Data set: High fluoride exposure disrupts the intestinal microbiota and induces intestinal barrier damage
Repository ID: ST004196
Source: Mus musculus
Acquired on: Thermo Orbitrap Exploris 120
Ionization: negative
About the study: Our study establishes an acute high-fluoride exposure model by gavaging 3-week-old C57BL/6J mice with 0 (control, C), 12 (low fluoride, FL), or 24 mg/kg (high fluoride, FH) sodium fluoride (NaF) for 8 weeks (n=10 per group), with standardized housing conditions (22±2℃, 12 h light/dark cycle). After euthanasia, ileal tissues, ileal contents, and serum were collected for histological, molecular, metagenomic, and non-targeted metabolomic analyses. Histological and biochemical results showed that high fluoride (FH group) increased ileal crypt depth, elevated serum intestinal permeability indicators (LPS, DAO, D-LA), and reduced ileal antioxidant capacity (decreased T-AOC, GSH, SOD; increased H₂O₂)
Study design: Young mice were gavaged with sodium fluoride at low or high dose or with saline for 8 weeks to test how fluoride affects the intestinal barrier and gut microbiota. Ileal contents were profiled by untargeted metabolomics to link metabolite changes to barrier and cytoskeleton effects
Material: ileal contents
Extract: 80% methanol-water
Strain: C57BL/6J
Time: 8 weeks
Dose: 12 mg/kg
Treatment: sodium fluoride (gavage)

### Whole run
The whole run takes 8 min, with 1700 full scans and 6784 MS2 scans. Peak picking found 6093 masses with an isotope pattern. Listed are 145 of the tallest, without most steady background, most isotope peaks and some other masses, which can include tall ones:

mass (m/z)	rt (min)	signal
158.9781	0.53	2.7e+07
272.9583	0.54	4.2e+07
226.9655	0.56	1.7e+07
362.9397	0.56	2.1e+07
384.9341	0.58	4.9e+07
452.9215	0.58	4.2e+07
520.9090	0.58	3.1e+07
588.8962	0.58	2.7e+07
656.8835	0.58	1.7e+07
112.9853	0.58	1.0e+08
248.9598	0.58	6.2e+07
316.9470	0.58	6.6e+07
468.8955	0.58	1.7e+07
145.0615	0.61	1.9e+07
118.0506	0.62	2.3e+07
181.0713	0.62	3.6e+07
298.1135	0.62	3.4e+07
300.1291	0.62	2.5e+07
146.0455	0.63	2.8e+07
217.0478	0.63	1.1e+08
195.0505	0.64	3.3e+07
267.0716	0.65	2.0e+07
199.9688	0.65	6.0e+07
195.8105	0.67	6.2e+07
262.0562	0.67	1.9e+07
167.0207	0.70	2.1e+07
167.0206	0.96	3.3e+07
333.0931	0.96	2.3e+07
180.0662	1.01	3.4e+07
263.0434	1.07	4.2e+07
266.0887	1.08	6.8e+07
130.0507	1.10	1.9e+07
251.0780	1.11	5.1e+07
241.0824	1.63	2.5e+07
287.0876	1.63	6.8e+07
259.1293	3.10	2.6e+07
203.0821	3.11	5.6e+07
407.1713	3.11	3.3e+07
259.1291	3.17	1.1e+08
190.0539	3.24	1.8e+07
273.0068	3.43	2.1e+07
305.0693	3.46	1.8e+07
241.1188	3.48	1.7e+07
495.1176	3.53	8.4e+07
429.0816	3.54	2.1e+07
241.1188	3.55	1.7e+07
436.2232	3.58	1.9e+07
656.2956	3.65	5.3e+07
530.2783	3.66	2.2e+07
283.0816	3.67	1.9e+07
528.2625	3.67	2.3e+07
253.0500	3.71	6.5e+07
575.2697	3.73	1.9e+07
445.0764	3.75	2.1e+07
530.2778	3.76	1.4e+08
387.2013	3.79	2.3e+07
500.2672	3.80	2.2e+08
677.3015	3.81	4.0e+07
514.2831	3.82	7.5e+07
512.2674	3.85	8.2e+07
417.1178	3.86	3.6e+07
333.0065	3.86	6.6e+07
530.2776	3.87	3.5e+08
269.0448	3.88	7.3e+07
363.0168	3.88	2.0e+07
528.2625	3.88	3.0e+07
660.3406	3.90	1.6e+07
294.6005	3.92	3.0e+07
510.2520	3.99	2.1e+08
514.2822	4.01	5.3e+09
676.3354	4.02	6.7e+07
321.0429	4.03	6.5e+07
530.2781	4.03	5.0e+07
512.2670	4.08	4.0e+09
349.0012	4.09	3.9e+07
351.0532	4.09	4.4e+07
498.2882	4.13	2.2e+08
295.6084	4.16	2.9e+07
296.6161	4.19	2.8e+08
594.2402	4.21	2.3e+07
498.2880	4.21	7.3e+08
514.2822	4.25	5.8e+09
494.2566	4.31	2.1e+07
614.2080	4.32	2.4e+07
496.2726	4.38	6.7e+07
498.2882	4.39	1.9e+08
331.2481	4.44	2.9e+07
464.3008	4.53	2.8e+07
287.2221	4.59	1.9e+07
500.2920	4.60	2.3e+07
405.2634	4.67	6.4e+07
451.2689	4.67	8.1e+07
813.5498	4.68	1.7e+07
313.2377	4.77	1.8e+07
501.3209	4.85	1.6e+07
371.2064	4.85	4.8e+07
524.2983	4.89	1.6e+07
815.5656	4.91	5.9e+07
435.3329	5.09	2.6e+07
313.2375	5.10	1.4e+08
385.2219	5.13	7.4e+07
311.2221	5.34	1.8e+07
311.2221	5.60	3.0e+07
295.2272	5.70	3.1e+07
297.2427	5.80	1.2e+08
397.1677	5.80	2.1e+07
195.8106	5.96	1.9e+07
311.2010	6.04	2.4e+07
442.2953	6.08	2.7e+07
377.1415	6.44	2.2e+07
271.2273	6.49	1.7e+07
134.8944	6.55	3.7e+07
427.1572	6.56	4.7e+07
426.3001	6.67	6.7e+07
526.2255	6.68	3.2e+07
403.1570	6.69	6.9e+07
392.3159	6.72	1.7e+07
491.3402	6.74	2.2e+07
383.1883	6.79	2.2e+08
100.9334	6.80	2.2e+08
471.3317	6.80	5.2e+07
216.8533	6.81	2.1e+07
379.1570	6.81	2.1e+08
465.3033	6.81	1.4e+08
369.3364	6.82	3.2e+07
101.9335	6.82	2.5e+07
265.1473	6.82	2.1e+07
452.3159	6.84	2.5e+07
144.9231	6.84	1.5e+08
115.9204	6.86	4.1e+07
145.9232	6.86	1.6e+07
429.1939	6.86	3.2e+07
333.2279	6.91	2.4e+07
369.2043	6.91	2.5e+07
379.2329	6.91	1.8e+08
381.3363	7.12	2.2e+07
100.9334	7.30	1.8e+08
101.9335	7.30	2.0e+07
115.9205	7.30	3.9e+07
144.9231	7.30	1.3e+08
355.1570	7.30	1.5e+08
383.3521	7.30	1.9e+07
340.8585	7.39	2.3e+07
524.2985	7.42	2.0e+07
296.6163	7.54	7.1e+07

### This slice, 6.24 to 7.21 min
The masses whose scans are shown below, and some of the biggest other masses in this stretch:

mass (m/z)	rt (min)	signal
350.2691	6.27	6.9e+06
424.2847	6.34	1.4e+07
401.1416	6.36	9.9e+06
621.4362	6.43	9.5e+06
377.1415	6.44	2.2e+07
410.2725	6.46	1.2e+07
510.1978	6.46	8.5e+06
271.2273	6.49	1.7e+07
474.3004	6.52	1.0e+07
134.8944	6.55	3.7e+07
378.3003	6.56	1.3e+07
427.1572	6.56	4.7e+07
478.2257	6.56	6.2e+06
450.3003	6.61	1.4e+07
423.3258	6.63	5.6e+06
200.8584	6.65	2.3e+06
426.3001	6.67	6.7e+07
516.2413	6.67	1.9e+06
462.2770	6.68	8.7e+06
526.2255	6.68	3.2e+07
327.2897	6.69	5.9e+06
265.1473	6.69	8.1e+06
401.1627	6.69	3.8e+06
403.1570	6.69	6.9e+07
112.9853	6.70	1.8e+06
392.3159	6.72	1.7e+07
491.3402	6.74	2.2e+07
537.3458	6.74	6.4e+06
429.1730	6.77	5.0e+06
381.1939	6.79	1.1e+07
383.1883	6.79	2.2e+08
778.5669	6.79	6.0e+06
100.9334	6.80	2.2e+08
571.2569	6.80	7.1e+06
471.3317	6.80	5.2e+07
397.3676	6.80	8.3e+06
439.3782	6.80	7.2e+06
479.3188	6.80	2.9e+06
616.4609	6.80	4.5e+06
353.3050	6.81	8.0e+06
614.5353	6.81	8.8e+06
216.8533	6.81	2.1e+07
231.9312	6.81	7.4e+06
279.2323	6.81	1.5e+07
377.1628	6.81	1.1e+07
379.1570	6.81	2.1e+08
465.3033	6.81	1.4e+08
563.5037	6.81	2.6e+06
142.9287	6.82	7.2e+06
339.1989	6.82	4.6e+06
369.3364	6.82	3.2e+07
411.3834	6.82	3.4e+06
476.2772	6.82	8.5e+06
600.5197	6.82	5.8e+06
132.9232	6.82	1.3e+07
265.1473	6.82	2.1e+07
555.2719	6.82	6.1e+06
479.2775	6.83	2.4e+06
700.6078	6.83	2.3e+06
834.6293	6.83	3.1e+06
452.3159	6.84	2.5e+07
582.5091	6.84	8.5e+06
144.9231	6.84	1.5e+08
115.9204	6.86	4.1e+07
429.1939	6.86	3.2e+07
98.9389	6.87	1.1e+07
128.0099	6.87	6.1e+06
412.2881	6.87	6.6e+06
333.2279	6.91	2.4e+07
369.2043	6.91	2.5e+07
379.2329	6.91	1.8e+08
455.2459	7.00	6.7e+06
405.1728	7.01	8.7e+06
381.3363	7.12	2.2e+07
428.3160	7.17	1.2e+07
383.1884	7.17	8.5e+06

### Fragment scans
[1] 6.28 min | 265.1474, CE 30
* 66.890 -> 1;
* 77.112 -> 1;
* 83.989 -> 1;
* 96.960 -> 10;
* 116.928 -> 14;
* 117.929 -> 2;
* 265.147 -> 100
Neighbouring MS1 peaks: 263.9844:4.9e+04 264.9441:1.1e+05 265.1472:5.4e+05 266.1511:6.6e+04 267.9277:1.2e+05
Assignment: Ion formula probably C12H25O4S-.

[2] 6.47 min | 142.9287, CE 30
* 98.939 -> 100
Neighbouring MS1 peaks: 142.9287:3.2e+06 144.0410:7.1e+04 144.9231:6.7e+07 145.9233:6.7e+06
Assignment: Reads as inorganic or metal-containing ion. A better scan would help confirm this. Estimated probability 0.78.

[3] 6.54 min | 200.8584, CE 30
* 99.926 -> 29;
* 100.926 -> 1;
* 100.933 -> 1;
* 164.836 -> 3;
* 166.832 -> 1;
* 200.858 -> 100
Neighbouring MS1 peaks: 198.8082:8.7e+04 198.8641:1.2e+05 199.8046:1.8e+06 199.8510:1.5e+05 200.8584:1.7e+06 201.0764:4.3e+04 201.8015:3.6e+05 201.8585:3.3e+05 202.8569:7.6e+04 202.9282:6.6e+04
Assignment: Reads as inorganic or metal-containing ion. Estimated probability 0.80.

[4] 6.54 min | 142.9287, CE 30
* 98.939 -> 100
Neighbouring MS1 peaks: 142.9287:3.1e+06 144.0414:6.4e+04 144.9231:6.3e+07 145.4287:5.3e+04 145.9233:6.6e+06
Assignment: Reads as inorganic or metal-containing ion. A better scan would help confirm this. Estimated probability 0.78.

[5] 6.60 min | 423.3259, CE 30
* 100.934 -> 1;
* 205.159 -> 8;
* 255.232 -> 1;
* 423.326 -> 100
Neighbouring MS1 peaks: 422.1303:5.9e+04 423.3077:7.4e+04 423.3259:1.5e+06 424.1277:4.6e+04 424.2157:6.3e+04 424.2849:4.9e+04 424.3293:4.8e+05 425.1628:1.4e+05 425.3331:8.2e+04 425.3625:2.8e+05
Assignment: Ion C29H43O2-, likely [M-H]- of C29H44O2; structure open. Estimated probability 0.90. Class: Benzene and substituted derivatives.
Annotated peaks: 423.326: C29H43O2- precursor; 255.232: C16H31O2-; 205.159: C14H21O-

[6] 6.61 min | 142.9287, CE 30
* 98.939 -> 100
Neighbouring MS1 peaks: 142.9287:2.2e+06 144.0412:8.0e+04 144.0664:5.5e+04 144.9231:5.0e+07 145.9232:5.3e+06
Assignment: Reads as inorganic or metal-containing ion. Estimated probability 0.80.

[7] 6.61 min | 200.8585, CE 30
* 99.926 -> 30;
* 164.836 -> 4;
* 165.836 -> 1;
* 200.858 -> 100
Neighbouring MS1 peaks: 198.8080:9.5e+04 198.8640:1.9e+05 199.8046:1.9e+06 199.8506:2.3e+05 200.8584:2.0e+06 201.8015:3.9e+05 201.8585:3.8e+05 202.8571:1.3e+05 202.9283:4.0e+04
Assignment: Reads as inorganic or metal-containing ion. Estimated probability 0.80.

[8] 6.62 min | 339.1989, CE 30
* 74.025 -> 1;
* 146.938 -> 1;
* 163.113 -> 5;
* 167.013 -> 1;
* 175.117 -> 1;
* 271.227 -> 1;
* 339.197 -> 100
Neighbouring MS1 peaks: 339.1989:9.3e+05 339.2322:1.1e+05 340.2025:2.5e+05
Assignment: Candidate ion formulas, none certain: C19H31O3S-, score 0.53. The first would be C19H32O3S as [M-H]-. Under C19H31O3S-: peaks explained: 175.117 C9H19OS-, 163.113 C11H15O-. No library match.

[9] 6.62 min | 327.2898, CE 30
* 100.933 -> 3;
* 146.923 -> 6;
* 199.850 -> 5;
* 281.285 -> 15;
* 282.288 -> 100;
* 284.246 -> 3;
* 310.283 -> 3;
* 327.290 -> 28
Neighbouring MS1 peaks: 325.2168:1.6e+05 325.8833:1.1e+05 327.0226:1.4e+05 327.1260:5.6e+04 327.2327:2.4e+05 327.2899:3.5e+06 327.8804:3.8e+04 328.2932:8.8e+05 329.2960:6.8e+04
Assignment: Ion formula probably C20H39O3-. Some main peaks are unassigned, so the spectrum may be mixed.

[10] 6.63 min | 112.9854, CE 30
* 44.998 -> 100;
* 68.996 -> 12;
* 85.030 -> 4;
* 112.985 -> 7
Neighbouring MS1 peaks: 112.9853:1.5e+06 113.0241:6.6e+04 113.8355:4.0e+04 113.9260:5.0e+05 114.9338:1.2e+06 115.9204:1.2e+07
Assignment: Ion formula probably C2F3O2-. Some main peaks are unassigned, so the spectrum may be mixed.

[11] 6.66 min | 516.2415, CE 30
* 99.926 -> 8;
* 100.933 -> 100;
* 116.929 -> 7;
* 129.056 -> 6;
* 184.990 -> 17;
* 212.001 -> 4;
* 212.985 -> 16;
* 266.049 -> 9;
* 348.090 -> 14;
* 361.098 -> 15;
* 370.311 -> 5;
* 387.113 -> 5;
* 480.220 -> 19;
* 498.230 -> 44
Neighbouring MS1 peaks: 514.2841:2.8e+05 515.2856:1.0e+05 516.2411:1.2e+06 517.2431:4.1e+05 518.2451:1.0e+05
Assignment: Mass differences fit 2 H2O to 480.220. No formula scored well. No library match.

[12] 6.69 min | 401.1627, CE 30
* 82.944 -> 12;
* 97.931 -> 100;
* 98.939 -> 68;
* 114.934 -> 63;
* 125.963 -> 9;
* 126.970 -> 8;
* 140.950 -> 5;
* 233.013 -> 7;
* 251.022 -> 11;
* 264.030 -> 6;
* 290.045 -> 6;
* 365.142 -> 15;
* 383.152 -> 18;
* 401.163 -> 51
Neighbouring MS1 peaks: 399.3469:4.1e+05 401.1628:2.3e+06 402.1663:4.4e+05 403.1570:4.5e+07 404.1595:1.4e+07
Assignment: Mass differences fit H2O to 383.152, 2 H2O to 365.142. No formula scored well. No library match.

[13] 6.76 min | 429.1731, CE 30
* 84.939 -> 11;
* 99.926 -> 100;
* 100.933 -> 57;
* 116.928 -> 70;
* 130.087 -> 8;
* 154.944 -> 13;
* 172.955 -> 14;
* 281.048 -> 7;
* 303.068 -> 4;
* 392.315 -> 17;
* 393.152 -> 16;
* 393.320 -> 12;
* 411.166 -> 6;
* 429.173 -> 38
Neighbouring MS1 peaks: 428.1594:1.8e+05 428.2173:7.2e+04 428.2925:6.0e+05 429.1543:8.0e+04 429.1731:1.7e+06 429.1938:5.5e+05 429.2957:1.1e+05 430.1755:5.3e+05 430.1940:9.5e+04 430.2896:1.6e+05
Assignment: Mass differences fit 2 H2O to 393.152. No formula scored well. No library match.

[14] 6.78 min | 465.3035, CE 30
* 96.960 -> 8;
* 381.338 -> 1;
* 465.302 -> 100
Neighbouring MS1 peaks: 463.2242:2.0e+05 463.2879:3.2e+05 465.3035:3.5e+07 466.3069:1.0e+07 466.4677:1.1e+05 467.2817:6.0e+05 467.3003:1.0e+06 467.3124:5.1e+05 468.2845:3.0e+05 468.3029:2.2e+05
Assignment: Ion C27H45O4S-, likely [M-H]- of C27H46O4S; structure open. Estimated probability 0.79. Class: Steroids and steroid derivatives. A better scan would help confirm this.
Annotated peaks: 465.302: C27H45O4S- precursor; 96.960: HO4S-
Possible structures for C27H46O4S [M-H]- (probability): cholesterol sulfate, CC(C)CCCC(C)C1CCC2C3CC=C4CC(OS(=O)(=O)O)CCC4(C)C3CCC12C (0.32); CC(C)CCCC(C)C1CCC2C3CC=C4C(OS(=O)(=O)O)CCCC4(C)C3CCC12C (0.11); CC(CCC(C)(C)C)C1CCC2C3CC=C4CC(OS(=O)(=O)O)CCC4(C)C3CCC12C (0.08); CC(C)CCCC(C)C1CC2C3CC=C4CC(OS(=O)(=O)O)CCC4(C)C3CCC2(C)C1 (0.06); CC(C)CCCC(C)C1CCC2C3CC=C4CCCC(OS(=O)(=O)O)C4(C)C3CCC12C (0.05); none of these (0.38)

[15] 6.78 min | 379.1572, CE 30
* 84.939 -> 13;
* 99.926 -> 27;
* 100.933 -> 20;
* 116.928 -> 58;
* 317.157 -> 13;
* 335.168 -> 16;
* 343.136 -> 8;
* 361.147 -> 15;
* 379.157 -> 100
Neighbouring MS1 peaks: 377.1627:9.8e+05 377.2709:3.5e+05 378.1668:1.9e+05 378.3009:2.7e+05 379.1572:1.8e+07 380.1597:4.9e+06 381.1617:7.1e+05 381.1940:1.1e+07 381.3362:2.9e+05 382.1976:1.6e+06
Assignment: Reads as metal adduct ion. Estimated probability 0.55.

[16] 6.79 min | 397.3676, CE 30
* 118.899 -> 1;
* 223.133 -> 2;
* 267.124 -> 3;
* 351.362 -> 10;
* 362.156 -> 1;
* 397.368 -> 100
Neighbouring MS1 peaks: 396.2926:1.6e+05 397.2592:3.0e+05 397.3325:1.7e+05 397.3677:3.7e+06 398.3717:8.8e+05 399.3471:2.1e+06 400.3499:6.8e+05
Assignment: Composition C25H49O3-; not identified further. Estimated probability 0.99. Class: Fatty Acyls.
Annotated peaks: 397.368: C25H49O3- precursor; 351.362: C24H47O- loss of CH2O2

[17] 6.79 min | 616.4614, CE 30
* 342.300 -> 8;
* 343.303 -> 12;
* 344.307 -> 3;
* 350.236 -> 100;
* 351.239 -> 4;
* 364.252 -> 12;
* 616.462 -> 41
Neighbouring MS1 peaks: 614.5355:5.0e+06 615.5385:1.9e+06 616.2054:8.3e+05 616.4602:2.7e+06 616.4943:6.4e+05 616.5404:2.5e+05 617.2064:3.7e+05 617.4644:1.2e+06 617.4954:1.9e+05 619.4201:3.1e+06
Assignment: Ion C34H66NO6S-, likely [M-H]- of C34H67NO6S; structure open. Estimated probability 0.90. Class: Fatty Acyls.
Annotated peaks: 616.462: C34H66NO6S- precursor; 364.252: C18H38NO4S-; 350.236: C17H36NO4S-; 343.303: C21H43OS-; 342.300: C20H40NO3-

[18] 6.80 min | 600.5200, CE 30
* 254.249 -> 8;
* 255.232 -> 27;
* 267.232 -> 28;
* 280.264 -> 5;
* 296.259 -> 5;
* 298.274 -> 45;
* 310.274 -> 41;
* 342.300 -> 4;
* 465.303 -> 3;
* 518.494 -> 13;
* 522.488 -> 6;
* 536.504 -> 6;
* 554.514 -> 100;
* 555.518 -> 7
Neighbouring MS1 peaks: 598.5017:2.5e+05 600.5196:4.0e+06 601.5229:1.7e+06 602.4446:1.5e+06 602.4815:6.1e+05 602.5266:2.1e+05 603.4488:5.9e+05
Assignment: Composition C35H70NO6-; not identified further. Estimated probability 1.00. Class: Sphingolipids.
Annotated peaks: 554.514: C34H68NO4- loss of CH2O2; 536.504: C34H66NO3- loss of CH2O2 + H2O; 522.488: C33H64NO3- loss of C2H6O3; 518.494: C34H64NO2-; 310.274: C19H36NO2-; 298.274: C18H36NO2-; 296.259: C18H34NO2-; 280.264: C18H34NO-; 267.232: C17H31O2-; 255.232: C16H31O2-; 254.249: C16H32NO-

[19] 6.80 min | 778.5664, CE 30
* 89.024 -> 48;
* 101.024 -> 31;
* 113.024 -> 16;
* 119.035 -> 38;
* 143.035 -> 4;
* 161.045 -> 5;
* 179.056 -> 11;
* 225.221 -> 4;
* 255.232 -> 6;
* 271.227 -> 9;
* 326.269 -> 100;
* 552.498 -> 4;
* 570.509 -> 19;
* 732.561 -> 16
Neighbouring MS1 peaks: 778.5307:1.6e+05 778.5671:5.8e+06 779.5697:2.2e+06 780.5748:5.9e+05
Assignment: Composition C41H80NO12-; not identified further. Estimated probability 0.98.
Annotated peaks: 732.561: C40H78NO10- loss of CH2O2; 570.509: C34H68NO5-; 552.498: C34H66NO4-; 326.269: C19H36NO3-; 271.227: C16H31O3-; 255.232: C16H31O2-; 179.056: C6H11O6-; 161.045: C6H9O5-; 143.035: C6H7O4-; 119.035: C4H7O4-; 113.024: C5H5O3-; 101.024: C4H5O3-; 89.024: C3H5O3-

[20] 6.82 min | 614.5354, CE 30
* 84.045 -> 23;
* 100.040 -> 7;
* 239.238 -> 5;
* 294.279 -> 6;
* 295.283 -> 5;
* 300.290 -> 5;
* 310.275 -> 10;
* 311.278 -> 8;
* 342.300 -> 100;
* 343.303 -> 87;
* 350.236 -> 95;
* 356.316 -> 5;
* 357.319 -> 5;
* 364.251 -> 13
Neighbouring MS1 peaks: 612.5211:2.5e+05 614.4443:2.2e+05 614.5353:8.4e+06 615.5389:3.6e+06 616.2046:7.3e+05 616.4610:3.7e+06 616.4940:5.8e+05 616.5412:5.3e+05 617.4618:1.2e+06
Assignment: Likely the lipid Cer 34:0;O3 (C34H69NO4, [M+CH3COO]-).

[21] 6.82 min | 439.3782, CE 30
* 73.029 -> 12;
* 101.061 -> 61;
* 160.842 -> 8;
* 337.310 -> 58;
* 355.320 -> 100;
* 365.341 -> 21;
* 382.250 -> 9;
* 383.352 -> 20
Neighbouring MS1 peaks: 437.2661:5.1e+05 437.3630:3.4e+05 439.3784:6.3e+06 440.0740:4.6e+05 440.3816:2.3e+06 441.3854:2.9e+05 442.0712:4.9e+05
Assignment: Composition C27H51O4-; not identified further. Estimated probability 1.00. Class: Fatty Acyls.
Annotated peaks: 383.352: C24H47O3- loss of C3H4O; 365.341: C24H45O2- loss of C3H6O2; 355.320: C22H43O3- loss of C5H8O; 337.310: C22H41O2-; 101.061: C5H9O2-; 73.029: C3H5O2-

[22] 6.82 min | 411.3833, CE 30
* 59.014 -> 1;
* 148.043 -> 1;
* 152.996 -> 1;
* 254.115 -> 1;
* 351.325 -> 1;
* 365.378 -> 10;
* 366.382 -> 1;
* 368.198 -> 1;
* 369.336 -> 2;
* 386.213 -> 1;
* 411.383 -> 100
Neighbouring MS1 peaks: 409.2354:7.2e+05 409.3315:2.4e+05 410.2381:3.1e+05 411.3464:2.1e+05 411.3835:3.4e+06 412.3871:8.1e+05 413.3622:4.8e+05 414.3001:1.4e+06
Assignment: Composition C26H51O3-; not identified further. Estimated probability 1.00. Class: Fatty Acyls.
Annotated peaks: 411.383: C26H51O3- precursor; 369.336: C23H45O3- loss of C3H6; 365.378: C25H49O- loss of CH2O2; 351.325: C23H43O2- loss of C3H8O; 59.014: C2H3O2-

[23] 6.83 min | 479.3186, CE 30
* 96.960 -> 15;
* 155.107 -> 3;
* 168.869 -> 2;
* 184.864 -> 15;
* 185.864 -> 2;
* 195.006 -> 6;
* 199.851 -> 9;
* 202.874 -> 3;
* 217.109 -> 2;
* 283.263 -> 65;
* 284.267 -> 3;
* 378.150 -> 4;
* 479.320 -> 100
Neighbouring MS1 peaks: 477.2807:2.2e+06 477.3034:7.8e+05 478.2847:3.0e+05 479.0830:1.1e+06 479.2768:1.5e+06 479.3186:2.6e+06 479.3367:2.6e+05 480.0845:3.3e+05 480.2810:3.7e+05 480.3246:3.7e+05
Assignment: Candidate ion formulas, none certain: C28H47O4S-, score 0.21. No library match. The spectrum may be mixed.

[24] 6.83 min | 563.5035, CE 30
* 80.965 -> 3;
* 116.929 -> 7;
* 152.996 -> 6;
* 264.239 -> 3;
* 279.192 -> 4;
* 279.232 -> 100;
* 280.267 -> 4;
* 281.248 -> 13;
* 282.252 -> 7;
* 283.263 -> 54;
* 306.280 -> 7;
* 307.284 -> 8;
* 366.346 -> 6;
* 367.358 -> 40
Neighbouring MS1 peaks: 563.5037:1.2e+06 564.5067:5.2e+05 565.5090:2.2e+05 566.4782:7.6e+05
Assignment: Composition C36H67O4-; not identified further. Estimated probability 0.99. Class: Fatty Acyls.
Annotated peaks: 367.358: C24H47O2-; 283.263: C18H35O2-; 281.248: C18H33O2-; 279.232: C18H31O2-

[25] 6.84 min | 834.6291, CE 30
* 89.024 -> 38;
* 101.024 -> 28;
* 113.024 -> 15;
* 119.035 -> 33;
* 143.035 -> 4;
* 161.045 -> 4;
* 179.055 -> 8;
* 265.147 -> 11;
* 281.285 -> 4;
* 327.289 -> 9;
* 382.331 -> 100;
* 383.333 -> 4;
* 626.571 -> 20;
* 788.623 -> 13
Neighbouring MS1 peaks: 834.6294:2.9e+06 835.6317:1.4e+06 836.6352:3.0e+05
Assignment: Composition C45H88NO12-; not identified further. Estimated probability 0.96. Class: Fatty Acyls.
Annotated peaks: 788.623: C44H86NO10- loss of CH2O2; 626.571: C38H76NO5-; 382.331: C23H44NO3-; 327.289: C20H39O3-; 265.147: C18H19NO-•; 179.055: C6H11O6-; 161.045: C6H9O5-; 143.035: C6H7O4-; 119.035: C4H7O4-; 113.024: C5H5O3-; 101.024: C4H5O3-; 89.024: C3H5O3-

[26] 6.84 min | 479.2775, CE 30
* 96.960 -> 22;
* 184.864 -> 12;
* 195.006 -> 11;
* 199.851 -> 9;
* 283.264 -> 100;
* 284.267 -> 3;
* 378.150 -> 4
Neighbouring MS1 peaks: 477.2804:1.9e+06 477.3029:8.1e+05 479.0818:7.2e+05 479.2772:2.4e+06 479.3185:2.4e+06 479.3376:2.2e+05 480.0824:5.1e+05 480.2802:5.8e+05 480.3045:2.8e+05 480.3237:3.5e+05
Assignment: A weak lead: PA 20:0, C23H45O8P, [M-H]-. Estimated probability 0.68. The spectrum may be mixed.
Annotated peaks: 283.264: C18H35O2-; 195.006: C5H8O6P-

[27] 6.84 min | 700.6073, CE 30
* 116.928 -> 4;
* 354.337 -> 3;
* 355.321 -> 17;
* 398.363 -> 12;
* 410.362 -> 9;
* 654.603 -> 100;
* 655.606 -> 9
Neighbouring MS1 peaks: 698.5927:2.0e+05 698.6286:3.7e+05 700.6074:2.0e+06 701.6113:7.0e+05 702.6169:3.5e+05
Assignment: Composition C41H82NO7-; not identified further. Estimated probability 1.00. Class: Sphingolipids.
Annotated peaks: 654.603: C40H80NO5- loss of CH2O2; 410.362: C25H48NO3-; 398.363: C24H48NO3-; 355.321: C22H43O3-

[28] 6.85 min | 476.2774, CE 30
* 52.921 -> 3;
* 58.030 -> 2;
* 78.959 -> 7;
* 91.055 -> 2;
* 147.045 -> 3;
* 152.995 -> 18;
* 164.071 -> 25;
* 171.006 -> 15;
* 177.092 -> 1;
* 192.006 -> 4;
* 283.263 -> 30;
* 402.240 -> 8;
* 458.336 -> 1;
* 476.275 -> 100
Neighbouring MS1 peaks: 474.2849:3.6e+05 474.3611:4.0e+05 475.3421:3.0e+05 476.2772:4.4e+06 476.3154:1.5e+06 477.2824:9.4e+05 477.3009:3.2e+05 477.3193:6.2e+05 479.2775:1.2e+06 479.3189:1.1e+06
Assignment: Composition C23H43NO7P-; not identified further. Estimated probability 0.92. Class: Glycerophospholipids. A better scan would help confirm this.
Annotated peaks: 476.275: C23H43NO7P- precursor; 402.240: C20H37NO5P- loss of C3H6O2; 283.263: C18H35O2-; 192.006: C5H7NO5P-; 177.092: C11H13O2-; 171.006: C3H8O6P-; 164.071: C9H10NO2-; 152.995: C3H6O5P-; 147.045: C9H7O2-; 91.055: C7H7-; 78.959: O3P-; 58.030: C2H4NO-

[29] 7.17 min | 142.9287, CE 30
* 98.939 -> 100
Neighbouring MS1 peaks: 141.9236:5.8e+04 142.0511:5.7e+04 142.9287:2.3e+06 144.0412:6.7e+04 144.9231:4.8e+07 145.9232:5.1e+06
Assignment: Reads as inorganic or metal-containing ion. A better scan would help confirm this. Estimated probability 0.77.

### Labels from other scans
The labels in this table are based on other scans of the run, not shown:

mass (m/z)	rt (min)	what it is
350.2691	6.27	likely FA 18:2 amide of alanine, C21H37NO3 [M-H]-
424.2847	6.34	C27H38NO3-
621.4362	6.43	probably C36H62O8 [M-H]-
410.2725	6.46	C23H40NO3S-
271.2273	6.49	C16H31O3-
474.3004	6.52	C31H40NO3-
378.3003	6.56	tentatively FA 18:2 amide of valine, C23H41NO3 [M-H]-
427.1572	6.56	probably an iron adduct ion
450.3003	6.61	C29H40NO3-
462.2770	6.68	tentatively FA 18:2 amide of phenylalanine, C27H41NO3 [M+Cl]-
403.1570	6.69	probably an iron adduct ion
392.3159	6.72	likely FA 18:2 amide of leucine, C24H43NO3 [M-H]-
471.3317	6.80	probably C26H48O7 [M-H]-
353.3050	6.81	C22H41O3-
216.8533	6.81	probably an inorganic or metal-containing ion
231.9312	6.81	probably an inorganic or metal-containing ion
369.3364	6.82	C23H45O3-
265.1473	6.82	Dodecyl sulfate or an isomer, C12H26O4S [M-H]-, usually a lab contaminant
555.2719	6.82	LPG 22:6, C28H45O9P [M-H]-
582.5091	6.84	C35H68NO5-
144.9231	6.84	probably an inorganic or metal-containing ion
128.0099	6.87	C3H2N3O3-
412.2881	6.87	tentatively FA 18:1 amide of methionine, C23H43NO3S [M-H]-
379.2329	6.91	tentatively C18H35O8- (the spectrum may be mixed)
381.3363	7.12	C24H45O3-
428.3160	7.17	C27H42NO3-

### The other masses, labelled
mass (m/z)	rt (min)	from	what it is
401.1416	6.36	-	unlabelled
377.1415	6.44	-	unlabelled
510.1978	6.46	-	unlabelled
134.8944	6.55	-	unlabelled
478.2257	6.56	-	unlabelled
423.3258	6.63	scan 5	probably C29H44O2 [M-H]-
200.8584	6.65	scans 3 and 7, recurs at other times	probably an inorganic or metal-containing ion (perhaps background, or a peak's tail)
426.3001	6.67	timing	probably [M-H]- of the molecule that gives 462.2770 (tentatively FA 18:2 amide of phenylalanine)
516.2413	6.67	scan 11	unlabelled
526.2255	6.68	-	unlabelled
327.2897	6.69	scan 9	tentatively C20H39O3- (the spectrum may be mixed)
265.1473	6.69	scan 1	tentatively C12H25O4S-
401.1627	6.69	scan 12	unlabelled
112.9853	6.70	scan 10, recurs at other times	tentatively C2F3O2- (the spectrum may be mixed) (perhaps background, or a peak's tail)
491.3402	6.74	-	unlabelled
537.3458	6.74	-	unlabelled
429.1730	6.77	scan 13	unlabelled
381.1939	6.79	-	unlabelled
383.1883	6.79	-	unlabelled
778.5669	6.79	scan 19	C41H80NO12-
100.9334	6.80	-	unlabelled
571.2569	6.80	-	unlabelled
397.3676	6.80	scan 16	C25H49O3-
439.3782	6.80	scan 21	C27H51O4-
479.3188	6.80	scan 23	unlabelled
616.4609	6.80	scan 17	probably C34H67NO6S [M-H]-
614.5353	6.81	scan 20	likely Cer 34:0;O3, C34H69NO4 [M+CH3COO]-
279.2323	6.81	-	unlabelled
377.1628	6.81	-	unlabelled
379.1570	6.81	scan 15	probably a metal adduct ion
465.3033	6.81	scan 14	probably C27H46O4S [M-H]-
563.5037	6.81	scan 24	C36H67O4-
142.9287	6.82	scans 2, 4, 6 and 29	probably an inorganic or metal-containing ion
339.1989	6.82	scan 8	unlabelled
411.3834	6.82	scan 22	C26H51O3-
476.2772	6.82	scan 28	probably C23H43NO7P-
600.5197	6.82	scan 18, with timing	probably [M+HCOO]- of the molecule that gives 614.5353 (likely Cer 34:0;O3)
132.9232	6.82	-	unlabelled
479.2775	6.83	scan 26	tentatively PA 20:0, C23H45O8P [M-H]- (the spectrum may be mixed)
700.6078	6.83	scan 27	C41H82NO7-
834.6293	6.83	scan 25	C45H88NO12-
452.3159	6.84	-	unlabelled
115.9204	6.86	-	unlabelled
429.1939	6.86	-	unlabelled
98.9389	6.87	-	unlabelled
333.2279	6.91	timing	probably [M-H]- of the molecule that gives 379.2329 (tentatively C17H34O6)
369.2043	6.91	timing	probably [M+Cl]- of the molecule that gives 379.2329 (tentatively C17H34O6)
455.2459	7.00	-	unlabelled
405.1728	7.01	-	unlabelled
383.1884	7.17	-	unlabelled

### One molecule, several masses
- At 6.68 min, 2 masses probably come from one molecule, tentatively FA 18:2 amide of phenylalanine (C27H41NO3): 462.2770 [M+Cl]- and 426.3001 [M-H]-.
- At 6.81 min, 2 masses probably come from one molecule, likely Cer 34:0;O3 (C34H69NO4): 614.5353 [M+CH3COO]- and 600.5197 [M+HCOO]-.
- At 6.91 min, 3 masses probably come from one molecule, C17H34O6: 379.2329 [M+HCOO]-, 333.2279 [M-H]- and 369.2043 [M+Cl]-.